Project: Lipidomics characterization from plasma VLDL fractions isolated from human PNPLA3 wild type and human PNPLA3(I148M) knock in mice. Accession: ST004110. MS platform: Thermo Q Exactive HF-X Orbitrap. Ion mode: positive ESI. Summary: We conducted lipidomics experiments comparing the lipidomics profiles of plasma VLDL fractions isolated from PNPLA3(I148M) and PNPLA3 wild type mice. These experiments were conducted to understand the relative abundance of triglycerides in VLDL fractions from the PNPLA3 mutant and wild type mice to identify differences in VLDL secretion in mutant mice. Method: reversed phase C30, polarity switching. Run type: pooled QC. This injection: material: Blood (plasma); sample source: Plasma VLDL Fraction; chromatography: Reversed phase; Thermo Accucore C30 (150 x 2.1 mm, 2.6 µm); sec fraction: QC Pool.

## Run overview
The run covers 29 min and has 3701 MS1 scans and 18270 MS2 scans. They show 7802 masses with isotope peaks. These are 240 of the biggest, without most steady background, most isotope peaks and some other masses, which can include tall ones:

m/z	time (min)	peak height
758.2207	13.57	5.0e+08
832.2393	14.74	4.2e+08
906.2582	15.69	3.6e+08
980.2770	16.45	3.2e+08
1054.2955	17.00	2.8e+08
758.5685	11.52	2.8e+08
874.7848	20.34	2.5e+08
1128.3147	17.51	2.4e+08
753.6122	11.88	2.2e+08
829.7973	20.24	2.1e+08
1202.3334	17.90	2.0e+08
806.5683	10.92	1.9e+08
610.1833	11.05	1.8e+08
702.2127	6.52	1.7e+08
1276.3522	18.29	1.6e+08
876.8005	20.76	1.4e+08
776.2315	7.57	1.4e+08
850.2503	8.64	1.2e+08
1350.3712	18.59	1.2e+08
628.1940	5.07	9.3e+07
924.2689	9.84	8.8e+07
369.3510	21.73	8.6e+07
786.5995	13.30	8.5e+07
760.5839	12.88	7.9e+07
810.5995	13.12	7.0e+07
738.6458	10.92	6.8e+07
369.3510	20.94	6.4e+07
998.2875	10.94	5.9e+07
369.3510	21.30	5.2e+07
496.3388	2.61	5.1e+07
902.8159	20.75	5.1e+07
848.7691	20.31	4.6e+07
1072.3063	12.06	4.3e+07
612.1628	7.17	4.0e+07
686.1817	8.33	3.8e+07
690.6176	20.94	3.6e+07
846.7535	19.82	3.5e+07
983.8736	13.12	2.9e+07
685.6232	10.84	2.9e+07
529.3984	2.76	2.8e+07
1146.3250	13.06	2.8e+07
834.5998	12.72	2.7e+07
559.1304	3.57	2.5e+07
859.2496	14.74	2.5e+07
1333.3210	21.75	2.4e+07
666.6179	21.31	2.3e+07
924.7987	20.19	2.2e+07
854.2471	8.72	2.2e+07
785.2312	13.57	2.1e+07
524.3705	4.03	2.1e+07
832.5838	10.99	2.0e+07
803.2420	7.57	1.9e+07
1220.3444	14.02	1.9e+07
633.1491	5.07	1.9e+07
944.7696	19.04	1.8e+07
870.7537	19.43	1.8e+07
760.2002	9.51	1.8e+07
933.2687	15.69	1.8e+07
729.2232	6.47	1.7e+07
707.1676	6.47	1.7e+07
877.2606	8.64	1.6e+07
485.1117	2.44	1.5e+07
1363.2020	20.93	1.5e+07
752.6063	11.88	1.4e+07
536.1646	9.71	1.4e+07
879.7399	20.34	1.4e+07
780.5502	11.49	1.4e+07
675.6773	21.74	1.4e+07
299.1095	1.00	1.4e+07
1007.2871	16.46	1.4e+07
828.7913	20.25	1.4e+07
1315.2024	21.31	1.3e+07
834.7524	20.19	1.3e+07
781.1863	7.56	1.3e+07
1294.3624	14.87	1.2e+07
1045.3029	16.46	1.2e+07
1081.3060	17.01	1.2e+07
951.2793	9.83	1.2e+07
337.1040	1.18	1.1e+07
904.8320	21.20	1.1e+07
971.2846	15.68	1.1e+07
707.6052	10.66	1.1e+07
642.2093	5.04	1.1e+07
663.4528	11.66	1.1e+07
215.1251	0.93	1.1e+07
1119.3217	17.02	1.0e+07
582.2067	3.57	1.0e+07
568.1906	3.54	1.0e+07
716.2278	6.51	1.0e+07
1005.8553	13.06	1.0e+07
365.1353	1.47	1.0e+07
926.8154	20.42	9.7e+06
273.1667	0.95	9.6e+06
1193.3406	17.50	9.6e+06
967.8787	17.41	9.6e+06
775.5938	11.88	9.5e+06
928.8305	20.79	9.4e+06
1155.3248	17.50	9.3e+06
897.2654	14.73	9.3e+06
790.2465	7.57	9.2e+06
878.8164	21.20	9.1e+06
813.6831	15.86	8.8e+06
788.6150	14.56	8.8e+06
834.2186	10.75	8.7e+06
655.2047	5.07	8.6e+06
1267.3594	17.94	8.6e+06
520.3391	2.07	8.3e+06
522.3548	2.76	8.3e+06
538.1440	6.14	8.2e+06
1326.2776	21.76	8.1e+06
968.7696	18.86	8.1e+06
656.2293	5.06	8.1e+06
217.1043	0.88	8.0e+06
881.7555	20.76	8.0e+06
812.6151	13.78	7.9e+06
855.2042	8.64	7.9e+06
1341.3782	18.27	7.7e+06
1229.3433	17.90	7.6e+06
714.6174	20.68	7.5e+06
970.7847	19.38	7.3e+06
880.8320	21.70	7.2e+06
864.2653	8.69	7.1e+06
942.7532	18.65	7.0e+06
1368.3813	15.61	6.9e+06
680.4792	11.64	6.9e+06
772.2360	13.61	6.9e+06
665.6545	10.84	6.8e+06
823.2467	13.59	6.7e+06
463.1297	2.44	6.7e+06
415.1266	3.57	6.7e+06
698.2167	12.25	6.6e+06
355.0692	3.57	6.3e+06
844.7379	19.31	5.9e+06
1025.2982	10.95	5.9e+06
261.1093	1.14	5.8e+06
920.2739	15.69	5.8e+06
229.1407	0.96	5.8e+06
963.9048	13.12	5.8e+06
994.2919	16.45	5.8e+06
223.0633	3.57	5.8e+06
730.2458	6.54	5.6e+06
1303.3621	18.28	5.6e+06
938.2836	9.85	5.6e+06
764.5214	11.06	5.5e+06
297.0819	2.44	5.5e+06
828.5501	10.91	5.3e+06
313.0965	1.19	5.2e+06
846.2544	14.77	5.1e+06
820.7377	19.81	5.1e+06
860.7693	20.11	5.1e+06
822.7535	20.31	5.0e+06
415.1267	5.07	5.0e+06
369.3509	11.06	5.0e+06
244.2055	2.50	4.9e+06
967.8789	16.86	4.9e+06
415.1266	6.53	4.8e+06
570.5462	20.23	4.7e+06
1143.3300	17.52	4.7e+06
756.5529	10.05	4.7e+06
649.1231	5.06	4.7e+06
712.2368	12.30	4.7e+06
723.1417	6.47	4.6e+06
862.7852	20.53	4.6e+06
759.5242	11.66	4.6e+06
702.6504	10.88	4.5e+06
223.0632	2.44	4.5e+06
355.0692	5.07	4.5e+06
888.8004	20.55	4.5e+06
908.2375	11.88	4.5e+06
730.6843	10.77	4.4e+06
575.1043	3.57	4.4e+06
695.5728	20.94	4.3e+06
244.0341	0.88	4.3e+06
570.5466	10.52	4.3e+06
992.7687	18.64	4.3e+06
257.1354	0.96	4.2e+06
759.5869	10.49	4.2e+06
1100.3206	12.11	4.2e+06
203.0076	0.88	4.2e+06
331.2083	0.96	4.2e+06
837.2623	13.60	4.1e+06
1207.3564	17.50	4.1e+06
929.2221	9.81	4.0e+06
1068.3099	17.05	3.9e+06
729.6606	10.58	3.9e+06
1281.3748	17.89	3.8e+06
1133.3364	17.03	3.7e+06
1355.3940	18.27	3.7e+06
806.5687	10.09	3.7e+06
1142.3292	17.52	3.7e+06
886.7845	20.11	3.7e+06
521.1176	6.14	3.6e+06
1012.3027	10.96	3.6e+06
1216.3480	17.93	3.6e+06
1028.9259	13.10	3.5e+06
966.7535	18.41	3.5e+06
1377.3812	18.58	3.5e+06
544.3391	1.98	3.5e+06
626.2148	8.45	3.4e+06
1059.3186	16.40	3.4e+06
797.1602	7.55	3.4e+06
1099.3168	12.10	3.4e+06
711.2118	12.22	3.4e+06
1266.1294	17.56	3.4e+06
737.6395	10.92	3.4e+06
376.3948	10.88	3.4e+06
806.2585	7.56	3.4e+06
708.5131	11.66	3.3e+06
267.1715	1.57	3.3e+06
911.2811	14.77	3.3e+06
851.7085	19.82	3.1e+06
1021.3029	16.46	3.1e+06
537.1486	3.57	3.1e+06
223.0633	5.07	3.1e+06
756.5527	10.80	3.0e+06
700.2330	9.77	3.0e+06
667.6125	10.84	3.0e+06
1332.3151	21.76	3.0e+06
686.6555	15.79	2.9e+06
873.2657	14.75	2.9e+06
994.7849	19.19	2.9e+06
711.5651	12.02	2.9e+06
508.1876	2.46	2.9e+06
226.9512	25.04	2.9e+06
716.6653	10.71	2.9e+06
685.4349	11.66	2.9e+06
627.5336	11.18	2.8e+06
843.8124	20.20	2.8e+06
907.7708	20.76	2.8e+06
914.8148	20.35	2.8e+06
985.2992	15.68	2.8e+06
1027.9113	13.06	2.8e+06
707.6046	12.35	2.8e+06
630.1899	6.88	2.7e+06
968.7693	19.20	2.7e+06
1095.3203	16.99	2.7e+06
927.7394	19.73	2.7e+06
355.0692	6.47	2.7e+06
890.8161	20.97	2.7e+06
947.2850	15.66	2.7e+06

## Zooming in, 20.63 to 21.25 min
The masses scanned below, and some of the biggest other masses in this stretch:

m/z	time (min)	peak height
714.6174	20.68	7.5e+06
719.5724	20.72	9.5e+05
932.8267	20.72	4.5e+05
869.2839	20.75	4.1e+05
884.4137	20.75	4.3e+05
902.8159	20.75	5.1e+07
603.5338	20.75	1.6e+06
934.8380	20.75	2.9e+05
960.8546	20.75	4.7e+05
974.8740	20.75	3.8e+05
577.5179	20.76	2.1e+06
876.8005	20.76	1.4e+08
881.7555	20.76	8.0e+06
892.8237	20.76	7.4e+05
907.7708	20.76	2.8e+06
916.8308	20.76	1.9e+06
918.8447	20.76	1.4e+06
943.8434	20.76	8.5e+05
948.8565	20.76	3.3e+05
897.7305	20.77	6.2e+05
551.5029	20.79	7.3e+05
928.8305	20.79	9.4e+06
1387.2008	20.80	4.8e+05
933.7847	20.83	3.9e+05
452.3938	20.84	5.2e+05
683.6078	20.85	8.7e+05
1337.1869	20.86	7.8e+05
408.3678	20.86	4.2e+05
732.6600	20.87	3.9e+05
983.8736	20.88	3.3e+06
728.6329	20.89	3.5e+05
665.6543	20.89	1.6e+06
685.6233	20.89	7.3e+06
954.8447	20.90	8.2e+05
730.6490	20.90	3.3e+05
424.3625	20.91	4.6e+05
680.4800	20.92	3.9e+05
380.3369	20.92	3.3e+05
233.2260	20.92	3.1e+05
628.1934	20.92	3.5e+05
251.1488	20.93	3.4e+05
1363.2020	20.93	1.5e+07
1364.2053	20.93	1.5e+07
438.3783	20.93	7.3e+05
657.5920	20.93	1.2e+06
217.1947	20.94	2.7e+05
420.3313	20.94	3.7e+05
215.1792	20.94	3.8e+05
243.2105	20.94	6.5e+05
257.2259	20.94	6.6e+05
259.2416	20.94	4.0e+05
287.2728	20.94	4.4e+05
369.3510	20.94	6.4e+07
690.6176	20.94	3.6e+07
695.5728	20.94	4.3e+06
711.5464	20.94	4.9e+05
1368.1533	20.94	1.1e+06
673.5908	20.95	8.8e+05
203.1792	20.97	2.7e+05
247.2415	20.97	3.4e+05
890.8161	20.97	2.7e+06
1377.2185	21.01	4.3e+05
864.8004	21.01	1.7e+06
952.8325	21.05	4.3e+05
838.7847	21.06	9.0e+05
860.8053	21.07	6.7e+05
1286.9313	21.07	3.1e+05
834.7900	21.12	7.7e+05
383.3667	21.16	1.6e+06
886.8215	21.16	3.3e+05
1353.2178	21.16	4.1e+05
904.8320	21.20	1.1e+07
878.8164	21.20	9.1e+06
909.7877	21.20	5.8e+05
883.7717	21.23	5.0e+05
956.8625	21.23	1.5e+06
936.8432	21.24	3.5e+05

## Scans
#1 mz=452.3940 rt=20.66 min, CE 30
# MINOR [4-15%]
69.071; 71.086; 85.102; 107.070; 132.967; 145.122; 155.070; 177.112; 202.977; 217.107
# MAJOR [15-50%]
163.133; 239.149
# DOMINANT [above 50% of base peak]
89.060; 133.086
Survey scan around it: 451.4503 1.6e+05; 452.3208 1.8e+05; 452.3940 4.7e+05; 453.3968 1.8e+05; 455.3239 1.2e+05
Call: C24H54NO6+; most likely C24H50O6 as [M+NH4]+. No structure assigned.
Chance of each structure for C24H50O6 [M+NH4]+:
CCCCCCCCCCCCCCOCCOCCOCCOCCOCCO (0.16)
CCCCCCCCCCOCCOCCOCCOCCOCCOCCCC (0.09)
other (0.75)
Peak formulas, by exact mass:
m/z 239.149 C10H23O6+
m/z 163.133 C8H19O3+
m/z 155.070 C8H11O3+
m/z 145.122 C8H17O2+
m/z 107.070 C4H11O3+
m/z 85.102 C6H13+
m/z 71.086 C5H11+
m/z 69.071 C5H9+

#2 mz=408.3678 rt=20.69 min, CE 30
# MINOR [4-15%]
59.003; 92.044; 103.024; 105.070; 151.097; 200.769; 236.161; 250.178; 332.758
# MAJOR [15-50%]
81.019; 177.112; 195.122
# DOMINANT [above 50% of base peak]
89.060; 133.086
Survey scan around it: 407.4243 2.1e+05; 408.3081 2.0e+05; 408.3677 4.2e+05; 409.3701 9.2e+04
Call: [M+NH4]+ of C22H46O5; a weak lead is 2-[2-[2-(2-tetradecoxyethoxy)ethoxy]ethoxy]ethanol, CCCCCCCCCCCCCCOCCOCCOCCOCCO or something close to it. Class: Organooxygen compounds.
Chance of each structure for C22H46O5 [M+NH4]+:
2-[2-[2-(2-tetradecoxyethoxy)ethoxy]ethoxy]ethanol, CCCCCCCCCCCCCCOCCOCCOCCOCCO (0.36)
other (0.64)
Peak formulas, by exact mass:
m/z 195.122 C8H19O5+
m/z 151.097 C6H15O4+
m/z 105.070 C8H9+

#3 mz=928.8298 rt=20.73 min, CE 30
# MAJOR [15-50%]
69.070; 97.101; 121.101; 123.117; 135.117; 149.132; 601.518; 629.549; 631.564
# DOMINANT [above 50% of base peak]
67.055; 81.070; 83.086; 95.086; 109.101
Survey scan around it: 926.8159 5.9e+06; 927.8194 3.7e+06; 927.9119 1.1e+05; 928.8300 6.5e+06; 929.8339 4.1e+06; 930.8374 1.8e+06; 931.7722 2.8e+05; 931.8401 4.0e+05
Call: [M+NH4]+ of TG 56:4, C59H106O6 (rule-based lipid annotation).
Peak formulas, by exact mass:
m/z 601.518 C39H69O4+
m/z 149.132 C11H17+
m/z 135.117 C10H15+
m/z 123.117 C9H15+
m/z 121.101 C9H13+
m/z 109.101 C8H13+
m/z 97.101 C7H13+
m/z 95.086 C7H11+
m/z 83.086 C6H11+
m/z 81.070 C6H9+
m/z 69.070 C5H9+
m/z 67.055 C5H7+

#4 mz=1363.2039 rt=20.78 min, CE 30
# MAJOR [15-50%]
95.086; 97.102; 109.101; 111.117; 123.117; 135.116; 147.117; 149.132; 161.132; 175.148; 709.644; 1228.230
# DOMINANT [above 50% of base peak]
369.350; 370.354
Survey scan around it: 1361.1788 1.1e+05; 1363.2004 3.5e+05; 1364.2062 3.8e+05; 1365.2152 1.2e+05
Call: Best ion formula, uncertain: C94H156NO4+. Another ion of the same compound would help confirm this.
Peak formulas, by exact mass:
m/z 175.148 C13H19+
m/z 161.132 C12H17+
m/z 149.132 C11H17+
m/z 147.117 C11H15+
m/z 135.116 C10H15+
m/z 123.117 C9H15+
m/z 111.117 C8H15+
m/z 109.101 C8H13+
m/z 97.102 C7H13+
m/z 95.086 C7H11+

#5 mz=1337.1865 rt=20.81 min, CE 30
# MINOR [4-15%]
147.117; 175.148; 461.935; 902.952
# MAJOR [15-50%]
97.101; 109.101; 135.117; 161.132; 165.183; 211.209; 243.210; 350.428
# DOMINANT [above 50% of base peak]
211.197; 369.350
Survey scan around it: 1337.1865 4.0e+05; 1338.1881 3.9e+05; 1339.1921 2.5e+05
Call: Low-mass fragments fit 147.117 C11H15+, 135.117 C10H15+, 109.101 C8H13+, 97.101 C7H13+. No confident formula. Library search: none.

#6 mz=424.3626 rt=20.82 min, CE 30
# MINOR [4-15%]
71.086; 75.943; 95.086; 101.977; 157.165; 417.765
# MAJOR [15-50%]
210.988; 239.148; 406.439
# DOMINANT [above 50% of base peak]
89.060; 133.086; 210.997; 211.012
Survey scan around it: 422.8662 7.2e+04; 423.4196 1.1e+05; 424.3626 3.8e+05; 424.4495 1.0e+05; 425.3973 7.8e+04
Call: [M+NH4]+ of C22H46O6; probably Laureth-5, CCCCCCCCCCCCOCCOCCOCCOCCOCCO or a near isomer.

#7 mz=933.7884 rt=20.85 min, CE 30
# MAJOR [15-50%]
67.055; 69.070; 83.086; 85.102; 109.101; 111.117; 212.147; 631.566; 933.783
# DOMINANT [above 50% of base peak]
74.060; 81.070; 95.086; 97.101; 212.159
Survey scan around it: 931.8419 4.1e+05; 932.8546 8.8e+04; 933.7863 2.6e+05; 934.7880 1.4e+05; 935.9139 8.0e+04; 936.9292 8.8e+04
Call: Elutes with scan 3, and the two masses fit one molecule, C59H106O6, as [M+NH4]+ there and [M+Na]+ here. The ion is then C59H106NaO6+.
Peak formulas, by exact mass:
m/z 933.783 C59H106NaO6+ (precursor)
m/z 631.566 C41H75O4+
m/z 111.117 C8H15+
m/z 109.101 C8H13+
m/z 97.101 C7H13+
m/z 95.086 C7H11+
m/z 85.102 C6H13+
m/z 83.086 C6H11+
m/z 81.070 C6H9+
m/z 69.070 C5H9+
m/z 67.055 C5H7+

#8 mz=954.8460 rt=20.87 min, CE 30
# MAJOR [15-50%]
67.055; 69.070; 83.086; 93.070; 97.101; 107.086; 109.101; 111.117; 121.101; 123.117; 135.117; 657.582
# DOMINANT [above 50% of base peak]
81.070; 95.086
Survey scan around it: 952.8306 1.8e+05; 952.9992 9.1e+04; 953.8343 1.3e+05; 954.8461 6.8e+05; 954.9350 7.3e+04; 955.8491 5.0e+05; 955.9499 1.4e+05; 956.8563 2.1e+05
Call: C61H112NO6+; most likely C61H108O6 as [M+NH4]+. No structure assigned. Class: Glycerolipids.
Peak formulas, by exact mass:
m/z 657.582 C43H77O4+
m/z 135.117 C10H15+
m/z 123.117 C9H15+
m/z 121.101 C9H13+
m/z 111.117 C8H15+
m/z 109.101 C8H13+
m/z 107.086 C8H11+
m/z 97.101 C7H13+
m/z 95.086 C7H11+
m/z 93.070 C7H9+
m/z 83.086 C6H11+
m/z 81.070 C6H9+
m/z 69.070 C5H9+
m/z 67.055 C5H7+

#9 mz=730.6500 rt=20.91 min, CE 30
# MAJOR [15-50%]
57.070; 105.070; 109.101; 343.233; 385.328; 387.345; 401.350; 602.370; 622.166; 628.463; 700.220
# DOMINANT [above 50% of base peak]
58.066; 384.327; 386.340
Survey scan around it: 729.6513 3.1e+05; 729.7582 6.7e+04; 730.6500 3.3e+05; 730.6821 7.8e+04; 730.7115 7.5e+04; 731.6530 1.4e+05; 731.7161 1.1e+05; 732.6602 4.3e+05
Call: Low-mass fragments fit 109.101 C8H13+, 105.070 C8H9+. No confident formula. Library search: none.

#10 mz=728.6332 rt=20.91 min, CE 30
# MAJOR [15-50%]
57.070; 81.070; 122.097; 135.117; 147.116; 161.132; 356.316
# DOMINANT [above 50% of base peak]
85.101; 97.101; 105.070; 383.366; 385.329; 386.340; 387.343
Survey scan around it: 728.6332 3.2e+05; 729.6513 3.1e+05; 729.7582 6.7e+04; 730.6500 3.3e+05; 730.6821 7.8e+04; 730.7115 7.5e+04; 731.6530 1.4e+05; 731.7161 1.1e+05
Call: Best ion formula, uncertain: C50H82NO2+.
Peak formulas, by exact mass:
m/z 161.132 C12H17+
m/z 147.116 C11H15+
m/z 135.117 C10H15+
m/z 105.070 C8H9+
m/z 97.101 C7H13+
m/z 85.101 C6H13+
m/z 81.070 C6H9+
m/z 57.070 C4H9+

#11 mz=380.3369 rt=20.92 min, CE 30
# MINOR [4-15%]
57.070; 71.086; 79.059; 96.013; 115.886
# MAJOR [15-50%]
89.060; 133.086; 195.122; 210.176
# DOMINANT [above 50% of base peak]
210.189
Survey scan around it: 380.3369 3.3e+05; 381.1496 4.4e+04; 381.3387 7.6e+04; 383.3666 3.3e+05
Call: Best ion formula, uncertain: C20H46NO5+. Some main peaks are unassigned, so the spectrum may be mixed.

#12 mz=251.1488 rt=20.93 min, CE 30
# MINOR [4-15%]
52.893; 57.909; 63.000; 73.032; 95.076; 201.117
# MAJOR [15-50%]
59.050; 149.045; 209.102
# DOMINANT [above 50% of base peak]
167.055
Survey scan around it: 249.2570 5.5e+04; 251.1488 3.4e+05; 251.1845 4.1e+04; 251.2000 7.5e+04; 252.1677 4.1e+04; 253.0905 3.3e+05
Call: Likely siloxane background ion.

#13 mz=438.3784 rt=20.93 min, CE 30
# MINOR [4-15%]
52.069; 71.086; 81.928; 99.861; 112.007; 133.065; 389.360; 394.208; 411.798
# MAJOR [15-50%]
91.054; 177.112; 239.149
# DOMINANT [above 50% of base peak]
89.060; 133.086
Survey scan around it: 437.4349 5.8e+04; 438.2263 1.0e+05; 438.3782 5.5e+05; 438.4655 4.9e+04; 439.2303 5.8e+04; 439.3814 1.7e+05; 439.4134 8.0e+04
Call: [M+NH4]+ of C23H48O6; a weak lead is 2-[2-[2-[2-(2-tridecoxyethoxy)ethoxy]ethoxy]ethoxy]ethanol, CCCCCCCCCCCCCOCCOCCOCCOCCOCCO or something close to it. Class: Organooxygen compounds.
Chance of each structure for C23H48O6 [M+NH4]+:
2-[2-[2-[2-(2-tridecoxyethoxy)ethoxy]ethoxy]ethoxy]ethanol, CCCCCCCCCCCCCOCCOCCOCCOCCOCCO (0.25)
other (0.75)
Peak formulas, by exact mass:
m/z 239.149 C10H23O6+ (C13H29N lost)
m/z 133.065 C9H9O+
m/z 91.054 C7H7+
m/z 71.086 C5H11+

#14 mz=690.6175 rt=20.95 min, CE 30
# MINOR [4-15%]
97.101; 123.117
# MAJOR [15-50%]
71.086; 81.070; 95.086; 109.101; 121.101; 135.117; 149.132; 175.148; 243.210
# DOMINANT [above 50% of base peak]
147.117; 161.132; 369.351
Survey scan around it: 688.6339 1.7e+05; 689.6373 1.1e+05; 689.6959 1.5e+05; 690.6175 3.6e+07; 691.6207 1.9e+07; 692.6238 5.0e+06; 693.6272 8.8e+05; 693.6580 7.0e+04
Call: [M+NH4]+ of CE 20:4, C47H76O2 (rule-based lipid annotation).
Peak formulas, by exact mass:
m/z 243.210 C18H27+
m/z 175.148 C13H19+
m/z 161.132 C12H17+
m/z 149.132 C11H17+
m/z 147.117 C11H15+
m/z 135.117 C10H15+
m/z 123.117 C9H15+
m/z 121.101 C9H13+
m/z 109.101 C8H13+
m/z 97.101 C7H13+
m/z 95.086 C7H11+
m/z 81.070 C6H9+
m/z 71.086 C5H11+

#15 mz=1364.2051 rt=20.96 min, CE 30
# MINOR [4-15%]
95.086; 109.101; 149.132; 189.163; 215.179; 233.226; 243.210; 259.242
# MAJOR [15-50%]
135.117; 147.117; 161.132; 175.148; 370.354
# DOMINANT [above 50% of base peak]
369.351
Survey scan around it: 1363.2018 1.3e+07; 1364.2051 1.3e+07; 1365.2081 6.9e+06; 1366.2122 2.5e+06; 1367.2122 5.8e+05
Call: Low-mass fragments fit 149.132 C11H17+, 147.117 C11H15+, 135.117 C10H15+, 109.101 C8H13+, 95.086 C7H11+. No confident formula. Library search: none.

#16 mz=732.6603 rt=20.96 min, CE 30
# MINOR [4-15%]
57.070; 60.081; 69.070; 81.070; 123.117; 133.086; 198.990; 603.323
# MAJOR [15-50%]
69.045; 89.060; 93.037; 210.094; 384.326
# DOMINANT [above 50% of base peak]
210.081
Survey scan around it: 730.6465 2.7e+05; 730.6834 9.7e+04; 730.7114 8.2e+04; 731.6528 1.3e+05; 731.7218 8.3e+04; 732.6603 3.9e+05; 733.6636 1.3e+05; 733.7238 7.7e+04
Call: Low-mass fragments fit 133.086 C6H13O3+, 123.117 C9H15+, 89.060 C4H9O2+, 81.070 C6H9+, 69.045 C3H5N2+. No confident formula. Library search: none.

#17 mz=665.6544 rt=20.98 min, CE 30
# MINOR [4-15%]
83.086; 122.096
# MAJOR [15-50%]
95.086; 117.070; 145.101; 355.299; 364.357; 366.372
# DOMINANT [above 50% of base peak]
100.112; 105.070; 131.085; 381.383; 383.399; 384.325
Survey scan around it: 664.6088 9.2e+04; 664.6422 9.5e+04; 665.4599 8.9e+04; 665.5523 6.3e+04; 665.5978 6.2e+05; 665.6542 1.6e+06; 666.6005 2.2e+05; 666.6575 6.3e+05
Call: C42H85N2O3+; most likely C42H84N2O3 as [M+H]+. No structure assigned.
Chance of each structure for C42H84N2O3 [M+H]+:
CCCCCCCCCCCCCCCCCC(=O)NCCCCCCNC(=O)CCCCCCCCCCC(O)CCCCCC (in silico) (0.11)
other (0.89)
Peak formulas, by exact mass:
m/z 364.357 C24H46NO+
m/z 355.299 C25H39O+
m/z 145.101 C11H13+
m/z 131.085 C10H11+
m/z 122.096 C8H12N+
m/z 117.070 C9H9+
m/z 105.070 C8H9+
m/z 100.112 C6H14N+
m/z 95.086 C7H11+
m/z 83.086 C6H11+

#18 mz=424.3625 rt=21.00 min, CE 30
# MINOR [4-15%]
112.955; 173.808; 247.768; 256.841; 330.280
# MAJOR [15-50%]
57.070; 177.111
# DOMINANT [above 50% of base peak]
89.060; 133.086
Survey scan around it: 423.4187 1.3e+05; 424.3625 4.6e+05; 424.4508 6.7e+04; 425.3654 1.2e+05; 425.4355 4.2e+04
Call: [M+NH4]+ of C22H46O6; a weak lead is Laureth-5, CCCCCCCCCCCCOCCOCCOCCOCCOCCO or something close to it.
Chance of each structure for C22H46O6 [M+NH4]+:
Laureth-5, CCCCCCCCCCCCOCCOCCOCCOCCOCCO (0.18)
other (0.82)
Peak formulas, by exact mass:
m/z 57.070 C4H9+

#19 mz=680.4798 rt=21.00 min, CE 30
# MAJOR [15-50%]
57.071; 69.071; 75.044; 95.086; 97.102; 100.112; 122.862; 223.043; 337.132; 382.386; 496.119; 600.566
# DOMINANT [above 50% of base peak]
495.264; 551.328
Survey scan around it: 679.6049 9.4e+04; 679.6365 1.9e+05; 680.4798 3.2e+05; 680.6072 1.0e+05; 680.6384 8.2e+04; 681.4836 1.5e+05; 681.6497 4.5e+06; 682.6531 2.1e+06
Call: Best ion formula, uncertain: C42H67NO4P+. Another ion of the same compound would help confirm this.

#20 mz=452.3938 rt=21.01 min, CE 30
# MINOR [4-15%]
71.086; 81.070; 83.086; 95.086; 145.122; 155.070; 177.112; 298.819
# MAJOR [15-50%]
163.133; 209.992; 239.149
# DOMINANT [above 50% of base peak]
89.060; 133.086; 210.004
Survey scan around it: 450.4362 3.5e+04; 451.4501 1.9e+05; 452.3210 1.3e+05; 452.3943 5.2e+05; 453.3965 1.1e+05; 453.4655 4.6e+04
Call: C24H54NO6+; most likely C24H50O6 as [M+NH4]+. No structure assigned. This scan alone may not settle the call.
Chance of each structure for C24H50O6 [M+NH4]+:
CCCCCCCCCCCCCCOCCOCCOCCOCCOCCO (0.21)
CCCCCCCCCCOCCOCCOCCOCCOCCOCCCC (0.06)
other (0.73)
Peak formulas, by exact mass:
m/z 239.149 C10H23O6+
m/z 163.133 C8H19O3+
m/z 155.070 C8H11O3+
m/z 145.122 C8H17O2+
m/z 95.086 C7H11+
m/z 83.086 C6H11+
m/z 81.070 C6H9+
m/z 71.086 C5H11+

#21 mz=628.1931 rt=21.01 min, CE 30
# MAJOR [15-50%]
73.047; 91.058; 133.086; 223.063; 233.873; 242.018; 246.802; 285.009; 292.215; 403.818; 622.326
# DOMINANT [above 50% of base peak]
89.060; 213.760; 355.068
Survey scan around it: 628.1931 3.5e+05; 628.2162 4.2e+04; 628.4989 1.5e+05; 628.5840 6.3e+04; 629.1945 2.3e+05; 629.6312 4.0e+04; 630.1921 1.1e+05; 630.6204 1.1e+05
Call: Low-mass fragments fit 133.086 C6H13O3+, 89.060 C4H9O2+. No confident formula. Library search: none.

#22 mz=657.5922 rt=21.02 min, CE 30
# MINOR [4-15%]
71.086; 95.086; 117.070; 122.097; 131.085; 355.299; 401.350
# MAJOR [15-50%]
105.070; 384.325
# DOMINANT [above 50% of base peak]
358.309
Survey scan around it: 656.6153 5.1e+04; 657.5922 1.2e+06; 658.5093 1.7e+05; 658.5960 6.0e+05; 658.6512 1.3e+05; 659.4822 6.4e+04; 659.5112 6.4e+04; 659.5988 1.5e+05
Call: Best ion formula, uncertain: C42H77N2O3+.

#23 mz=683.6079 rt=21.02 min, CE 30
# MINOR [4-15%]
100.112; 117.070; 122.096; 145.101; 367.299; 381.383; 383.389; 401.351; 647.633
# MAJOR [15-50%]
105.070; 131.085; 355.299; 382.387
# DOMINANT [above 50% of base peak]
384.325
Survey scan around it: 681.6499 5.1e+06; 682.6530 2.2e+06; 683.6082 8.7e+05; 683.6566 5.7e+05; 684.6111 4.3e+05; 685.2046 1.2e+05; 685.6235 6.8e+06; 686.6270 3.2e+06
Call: Low-mass fragments fit 145.101 C11H13+, 131.085 C10H11+, 122.096 C8H12N+, 117.070 C9H9+, 105.070 C8H9+, 100.112 C6H14N+. No confident formula. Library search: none.

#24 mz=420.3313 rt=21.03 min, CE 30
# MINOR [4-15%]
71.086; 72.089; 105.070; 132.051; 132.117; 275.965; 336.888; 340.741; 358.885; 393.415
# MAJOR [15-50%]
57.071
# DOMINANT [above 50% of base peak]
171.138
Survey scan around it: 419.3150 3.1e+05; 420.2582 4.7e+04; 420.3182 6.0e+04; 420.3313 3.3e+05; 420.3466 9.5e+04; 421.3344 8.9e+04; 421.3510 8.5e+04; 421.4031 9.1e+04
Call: C22H46NO6+; most likely C22H42O6 as [M+NH4]+. No structure assigned.
Chance of each structure for C22H42O6 [M+NH4]+:
Triethylene glycol bis(2-ethylhexanoate), CCCCC(CC)C(=O)OCCOCCOCCOC(=O)C(CC)CCCC (0.22)
other (0.78)
Peak formulas, by exact mass:
m/z 171.138 C10H19O2+
m/z 105.070 C8H9+
m/z 71.086 C5H11+
m/z 57.071 C4H9+

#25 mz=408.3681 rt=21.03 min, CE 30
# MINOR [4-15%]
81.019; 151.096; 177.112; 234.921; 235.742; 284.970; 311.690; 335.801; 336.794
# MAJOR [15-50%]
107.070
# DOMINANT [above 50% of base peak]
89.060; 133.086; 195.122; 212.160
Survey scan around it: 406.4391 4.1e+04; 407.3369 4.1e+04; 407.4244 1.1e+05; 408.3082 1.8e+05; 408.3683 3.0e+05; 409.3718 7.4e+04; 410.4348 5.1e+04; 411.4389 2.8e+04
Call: [M+NH4]+ of C22H46O5; a weak lead is 2-[2-[2-(2-tetradecoxyethoxy)ethoxy]ethoxy]ethanol, CCCCCCCCCCCCCCOCCOCCOCCOCCO or something close to it. Class: Organooxygen compounds. This scan alone may not settle the call.
Peak formulas, by exact mass:
m/z 195.122 C8H19O5+
m/z 151.096 C6H15O4+
m/z 107.070 C4H11O3+

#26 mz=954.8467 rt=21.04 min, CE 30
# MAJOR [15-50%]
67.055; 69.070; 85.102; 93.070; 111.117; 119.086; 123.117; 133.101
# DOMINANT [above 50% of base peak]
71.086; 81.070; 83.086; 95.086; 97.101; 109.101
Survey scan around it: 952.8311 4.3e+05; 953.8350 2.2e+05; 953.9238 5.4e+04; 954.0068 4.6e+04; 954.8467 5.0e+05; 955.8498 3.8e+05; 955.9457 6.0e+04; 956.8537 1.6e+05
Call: C61H112NO6+; most likely C61H108O6 as [M+NH4]+. No structure assigned. Class: Glycerolipids.
Peak formulas, by exact mass:
m/z 133.101 C10H13+
m/z 123.117 C9H15+
m/z 119.086 C9H11+
m/z 111.117 C8H15+
m/z 109.101 C8H13+
m/z 97.101 C7H13+
m/z 95.086 C7H11+
m/z 93.070 C7H9+
m/z 85.102 C6H13+
m/z 83.086 C6H11+
m/z 81.070 C6H9+
m/z 71.086 C5H11+
m/z 69.070 C5H9+
m/z 67.055 C5H7+

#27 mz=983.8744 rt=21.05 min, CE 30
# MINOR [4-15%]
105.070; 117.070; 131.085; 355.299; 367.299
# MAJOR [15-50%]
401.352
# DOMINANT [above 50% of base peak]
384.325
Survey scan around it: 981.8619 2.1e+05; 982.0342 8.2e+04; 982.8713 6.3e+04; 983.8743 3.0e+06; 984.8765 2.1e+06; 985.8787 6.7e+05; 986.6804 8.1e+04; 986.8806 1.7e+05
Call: Low-mass fragments fit 131.085 C10H11+, 105.070 C8H9+. No confident formula. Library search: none.

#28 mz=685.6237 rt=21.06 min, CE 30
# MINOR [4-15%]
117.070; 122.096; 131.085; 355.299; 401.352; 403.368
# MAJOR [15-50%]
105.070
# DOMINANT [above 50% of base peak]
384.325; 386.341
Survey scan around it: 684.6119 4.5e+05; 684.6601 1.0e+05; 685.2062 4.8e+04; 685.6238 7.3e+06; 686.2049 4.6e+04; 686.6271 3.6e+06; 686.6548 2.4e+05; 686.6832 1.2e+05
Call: Best ion formula, uncertain: C44H81N2O3+.

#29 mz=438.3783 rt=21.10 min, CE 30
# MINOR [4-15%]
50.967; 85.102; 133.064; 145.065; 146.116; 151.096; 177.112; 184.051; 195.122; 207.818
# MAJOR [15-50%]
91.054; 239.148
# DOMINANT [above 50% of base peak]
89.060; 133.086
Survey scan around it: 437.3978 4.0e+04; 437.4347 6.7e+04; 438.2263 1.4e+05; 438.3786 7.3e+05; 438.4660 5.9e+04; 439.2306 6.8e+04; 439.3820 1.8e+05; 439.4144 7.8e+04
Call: C23H52NO6+; most likely C23H48O6 as [M+NH4]+. No structure assigned. Class: Organooxygen compounds.
Chance of each structure for C23H48O6 [M+NH4]+:
2-[2-[2-[2-(2-tridecoxyethoxy)ethoxy]ethoxy]ethoxy]ethanol, CCCCCCCCCCCCCOCCOCCOCCOCCOCCO (0.13)
CCCCCCCCCCCC(C)OCCOCCOCCOCCOCCO (in silico) (0.08)
CCCCCCCC(CCCCC)OCCOCCOCCOCCOCCO (0.03)
other (0.76)
Peak formulas, by exact mass:
m/z 239.148 C10H23O6+ (C13H29N lost)
m/z 195.122 C8H19O5+
m/z 151.096 C6H15O4+
m/z 133.064 C9H9O+
m/z 91.054 C7H7+
m/z 85.102 C6H13+

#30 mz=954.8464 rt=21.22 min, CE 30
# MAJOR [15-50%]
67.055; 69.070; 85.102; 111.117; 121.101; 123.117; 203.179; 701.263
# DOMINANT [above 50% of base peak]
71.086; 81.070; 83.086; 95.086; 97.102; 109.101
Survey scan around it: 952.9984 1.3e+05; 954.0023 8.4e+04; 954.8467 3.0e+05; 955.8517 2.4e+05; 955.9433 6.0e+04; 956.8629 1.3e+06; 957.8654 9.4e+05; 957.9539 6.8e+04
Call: C61H112NO6+; most likely C61H108O6 as [M+NH4]+. No structure assigned. Class: Glycerolipids.
Peak formulas, by exact mass:
m/z 203.179 C15H23+
m/z 123.117 C9H15+
m/z 121.101 C9H13+
m/z 111.117 C8H15+
m/z 109.101 C8H13+
m/z 97.102 C7H13+
m/z 95.086 C7H11+
m/z 85.102 C6H13+
m/z 83.086 C6H11+
m/z 81.070 C6H9+
m/z 71.086 C5H11+
m/z 69.070 C5H9+
m/z 67.055 C5H7+

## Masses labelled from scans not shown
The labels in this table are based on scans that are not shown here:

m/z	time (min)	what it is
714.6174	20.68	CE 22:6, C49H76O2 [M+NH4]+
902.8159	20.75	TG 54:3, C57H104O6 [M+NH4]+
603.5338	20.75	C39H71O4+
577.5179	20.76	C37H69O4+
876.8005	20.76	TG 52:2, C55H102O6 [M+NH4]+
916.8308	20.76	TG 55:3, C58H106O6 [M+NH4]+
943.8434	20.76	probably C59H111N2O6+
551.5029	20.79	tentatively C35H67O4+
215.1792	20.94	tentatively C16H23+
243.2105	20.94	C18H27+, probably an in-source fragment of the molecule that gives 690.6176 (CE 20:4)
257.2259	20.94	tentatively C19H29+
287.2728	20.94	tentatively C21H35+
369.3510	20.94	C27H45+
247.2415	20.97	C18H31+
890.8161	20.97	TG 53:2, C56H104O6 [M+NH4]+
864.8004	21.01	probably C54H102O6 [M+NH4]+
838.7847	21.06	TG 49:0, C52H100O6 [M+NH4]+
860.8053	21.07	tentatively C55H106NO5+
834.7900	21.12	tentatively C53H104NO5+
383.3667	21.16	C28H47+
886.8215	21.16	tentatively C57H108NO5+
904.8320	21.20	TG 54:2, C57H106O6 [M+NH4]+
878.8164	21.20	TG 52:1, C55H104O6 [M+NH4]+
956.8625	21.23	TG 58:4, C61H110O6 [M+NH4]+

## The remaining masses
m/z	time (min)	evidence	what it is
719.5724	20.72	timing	probably [M+Na]+ of the molecule that gives 714.6174 (CE 22:6)
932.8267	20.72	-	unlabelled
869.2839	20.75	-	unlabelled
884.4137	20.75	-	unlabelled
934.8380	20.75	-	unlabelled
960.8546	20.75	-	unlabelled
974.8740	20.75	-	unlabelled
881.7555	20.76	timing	probably [M+Na]+ of the molecule that gives 876.8005 (TG 52:2)
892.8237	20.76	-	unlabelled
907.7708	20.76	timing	probably [M+Na]+ of the molecule that gives 902.8159 (TG 54:3)
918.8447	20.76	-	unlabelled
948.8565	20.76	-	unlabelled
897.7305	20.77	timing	probably [M+K]+ of the molecule that gives 876.8005 (TG 52:2)
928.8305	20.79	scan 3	TG 56:4, C59H106O6 [M+NH4]+
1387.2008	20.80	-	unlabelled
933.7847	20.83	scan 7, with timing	probably [M+Na]+ of the molecule that gives 928.8305 (TG 56:4)
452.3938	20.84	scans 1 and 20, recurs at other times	probably C24H50O6 [M+NH4]+ (perhaps background, or a peak's tail)
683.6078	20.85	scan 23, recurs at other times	unlabelled (perhaps background, or a peak's tail)
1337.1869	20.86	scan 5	unlabelled
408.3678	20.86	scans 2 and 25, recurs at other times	tentatively 2-[2-[2-(2-tetradecoxyethoxy)ethoxy]ethoxy]ethanol or an isomer, C22H46O5 [M+NH4]+, usually a lab contaminant (perhaps background, or a peak's tail)
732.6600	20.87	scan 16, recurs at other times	unlabelled (perhaps background, or a peak's tail)
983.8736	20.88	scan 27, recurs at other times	unlabelled (perhaps background, or a peak's tail)
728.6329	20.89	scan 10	tentatively C50H82NO2+
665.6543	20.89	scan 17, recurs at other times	probably C42H84N2O3 [M+H]+ (perhaps background, or a peak's tail)
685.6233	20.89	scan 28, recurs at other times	tentatively C44H81N2O3+ (perhaps background, or a peak's tail)
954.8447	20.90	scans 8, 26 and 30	probably C61H108O6 [M+NH4]+
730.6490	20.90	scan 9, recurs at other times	unlabelled (perhaps background, or a peak's tail)
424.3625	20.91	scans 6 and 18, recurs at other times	likely Laureth-5 or an isomer, C22H46O6 [M+NH4]+, usually a lab contaminant (perhaps background, or a peak's tail)
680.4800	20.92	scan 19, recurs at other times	tentatively C42H67NO4P+ (perhaps background, or a peak's tail)
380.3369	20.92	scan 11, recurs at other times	tentatively C20H46NO5+ (the spectrum may be mixed) (perhaps background, or a peak's tail)
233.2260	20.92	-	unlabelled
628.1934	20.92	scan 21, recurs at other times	unlabelled (perhaps background, or a peak's tail)
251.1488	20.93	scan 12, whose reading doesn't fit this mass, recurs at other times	unlabelled (perhaps background, or a peak's tail)
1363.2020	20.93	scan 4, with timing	probably [2M+NH4]+ of the molecule that gives 690.6176 (CE 20:4)
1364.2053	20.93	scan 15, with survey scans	probably an isotope peak of 1363.2020
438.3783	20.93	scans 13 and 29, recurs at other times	tentatively 2-[2-[2-[2-(2-tridecoxyethoxy)ethoxy]ethoxy]ethoxy]ethanol or an isomer, C23H48O6 [M+NH4]+, usually a lab contaminant (perhaps background, or a peak's tail)
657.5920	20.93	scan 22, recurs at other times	tentatively C42H77N2O3+ (perhaps background, or a peak's tail)
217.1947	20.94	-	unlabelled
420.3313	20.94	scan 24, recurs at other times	probably C22H42O6 [M+NH4]+ (perhaps background, or a peak's tail)
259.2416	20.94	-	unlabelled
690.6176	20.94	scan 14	CE 20:4, C47H76O2 [M+NH4]+
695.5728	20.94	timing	probably [M+Na]+ of the molecule that gives 690.6176 (CE 20:4)
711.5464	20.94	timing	probably [M+K]+ of the molecule that gives 690.6176 (CE 20:4)
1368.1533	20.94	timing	probably [2M+Na]+ of the molecule that gives 690.6176 (CE 20:4)
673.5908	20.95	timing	probably [M+H]+ of the molecule that gives 690.6176 (CE 20:4)
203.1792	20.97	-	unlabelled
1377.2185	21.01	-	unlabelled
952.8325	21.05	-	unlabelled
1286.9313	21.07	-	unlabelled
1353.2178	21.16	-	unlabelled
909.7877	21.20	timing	probably [M+Na]+ of the molecule that gives 904.8320 (TG 54:2)
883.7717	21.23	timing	probably [M+Na]+ of the molecule that gives 878.8164 (TG 52:1)
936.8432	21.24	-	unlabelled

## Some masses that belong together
- At 20.68 min, 2 masses probably come from one molecule, CE 22:6 (C49H76O2): 714.6174 [M+NH4]+ and 719.5724 [M+Na]+.
- At 20.75 min, 2 masses probably come from one molecule, TG 54:3 (C57H104O6): 902.8159 [M+NH4]+ and 907.7708 [M+Na]+.
- At 20.76 min, 3 masses probably come from one molecule, TG 52:2 (C55H102O6): 876.8005 [M+NH4]+, 881.7555 [M+Na]+ and 897.7305 [M+K]+.
- At 20.79 min, 2 masses probably come from one molecule, TG 56:4 (C59H106O6): 928.8305 [M+NH4]+ and 933.7847 [M+Na]+.
- At 20.94 min, 7 masses probably come from one molecule, CE 20:4 (C47H76O2): 690.6176 [M+NH4]+, 673.5908 [M+H]+, 695.5728 [M+Na]+, 711.5464 [M+K]+, 1368.1533 [2M+Na]+, 1363.2020 [2M+NH4]+ and 243.2105 fragment.
- At 21.20 min, 2 masses probably come from one molecule, TG 54:2 (C57H106O6): 904.8320 [M+NH4]+ and 909.7877 [M+Na]+.
- At 21.20 min, 2 masses probably come from one molecule, TG 52:1 (C55H104O6): 878.8164 [M+NH4]+ and 883.7717 [M+Na]+.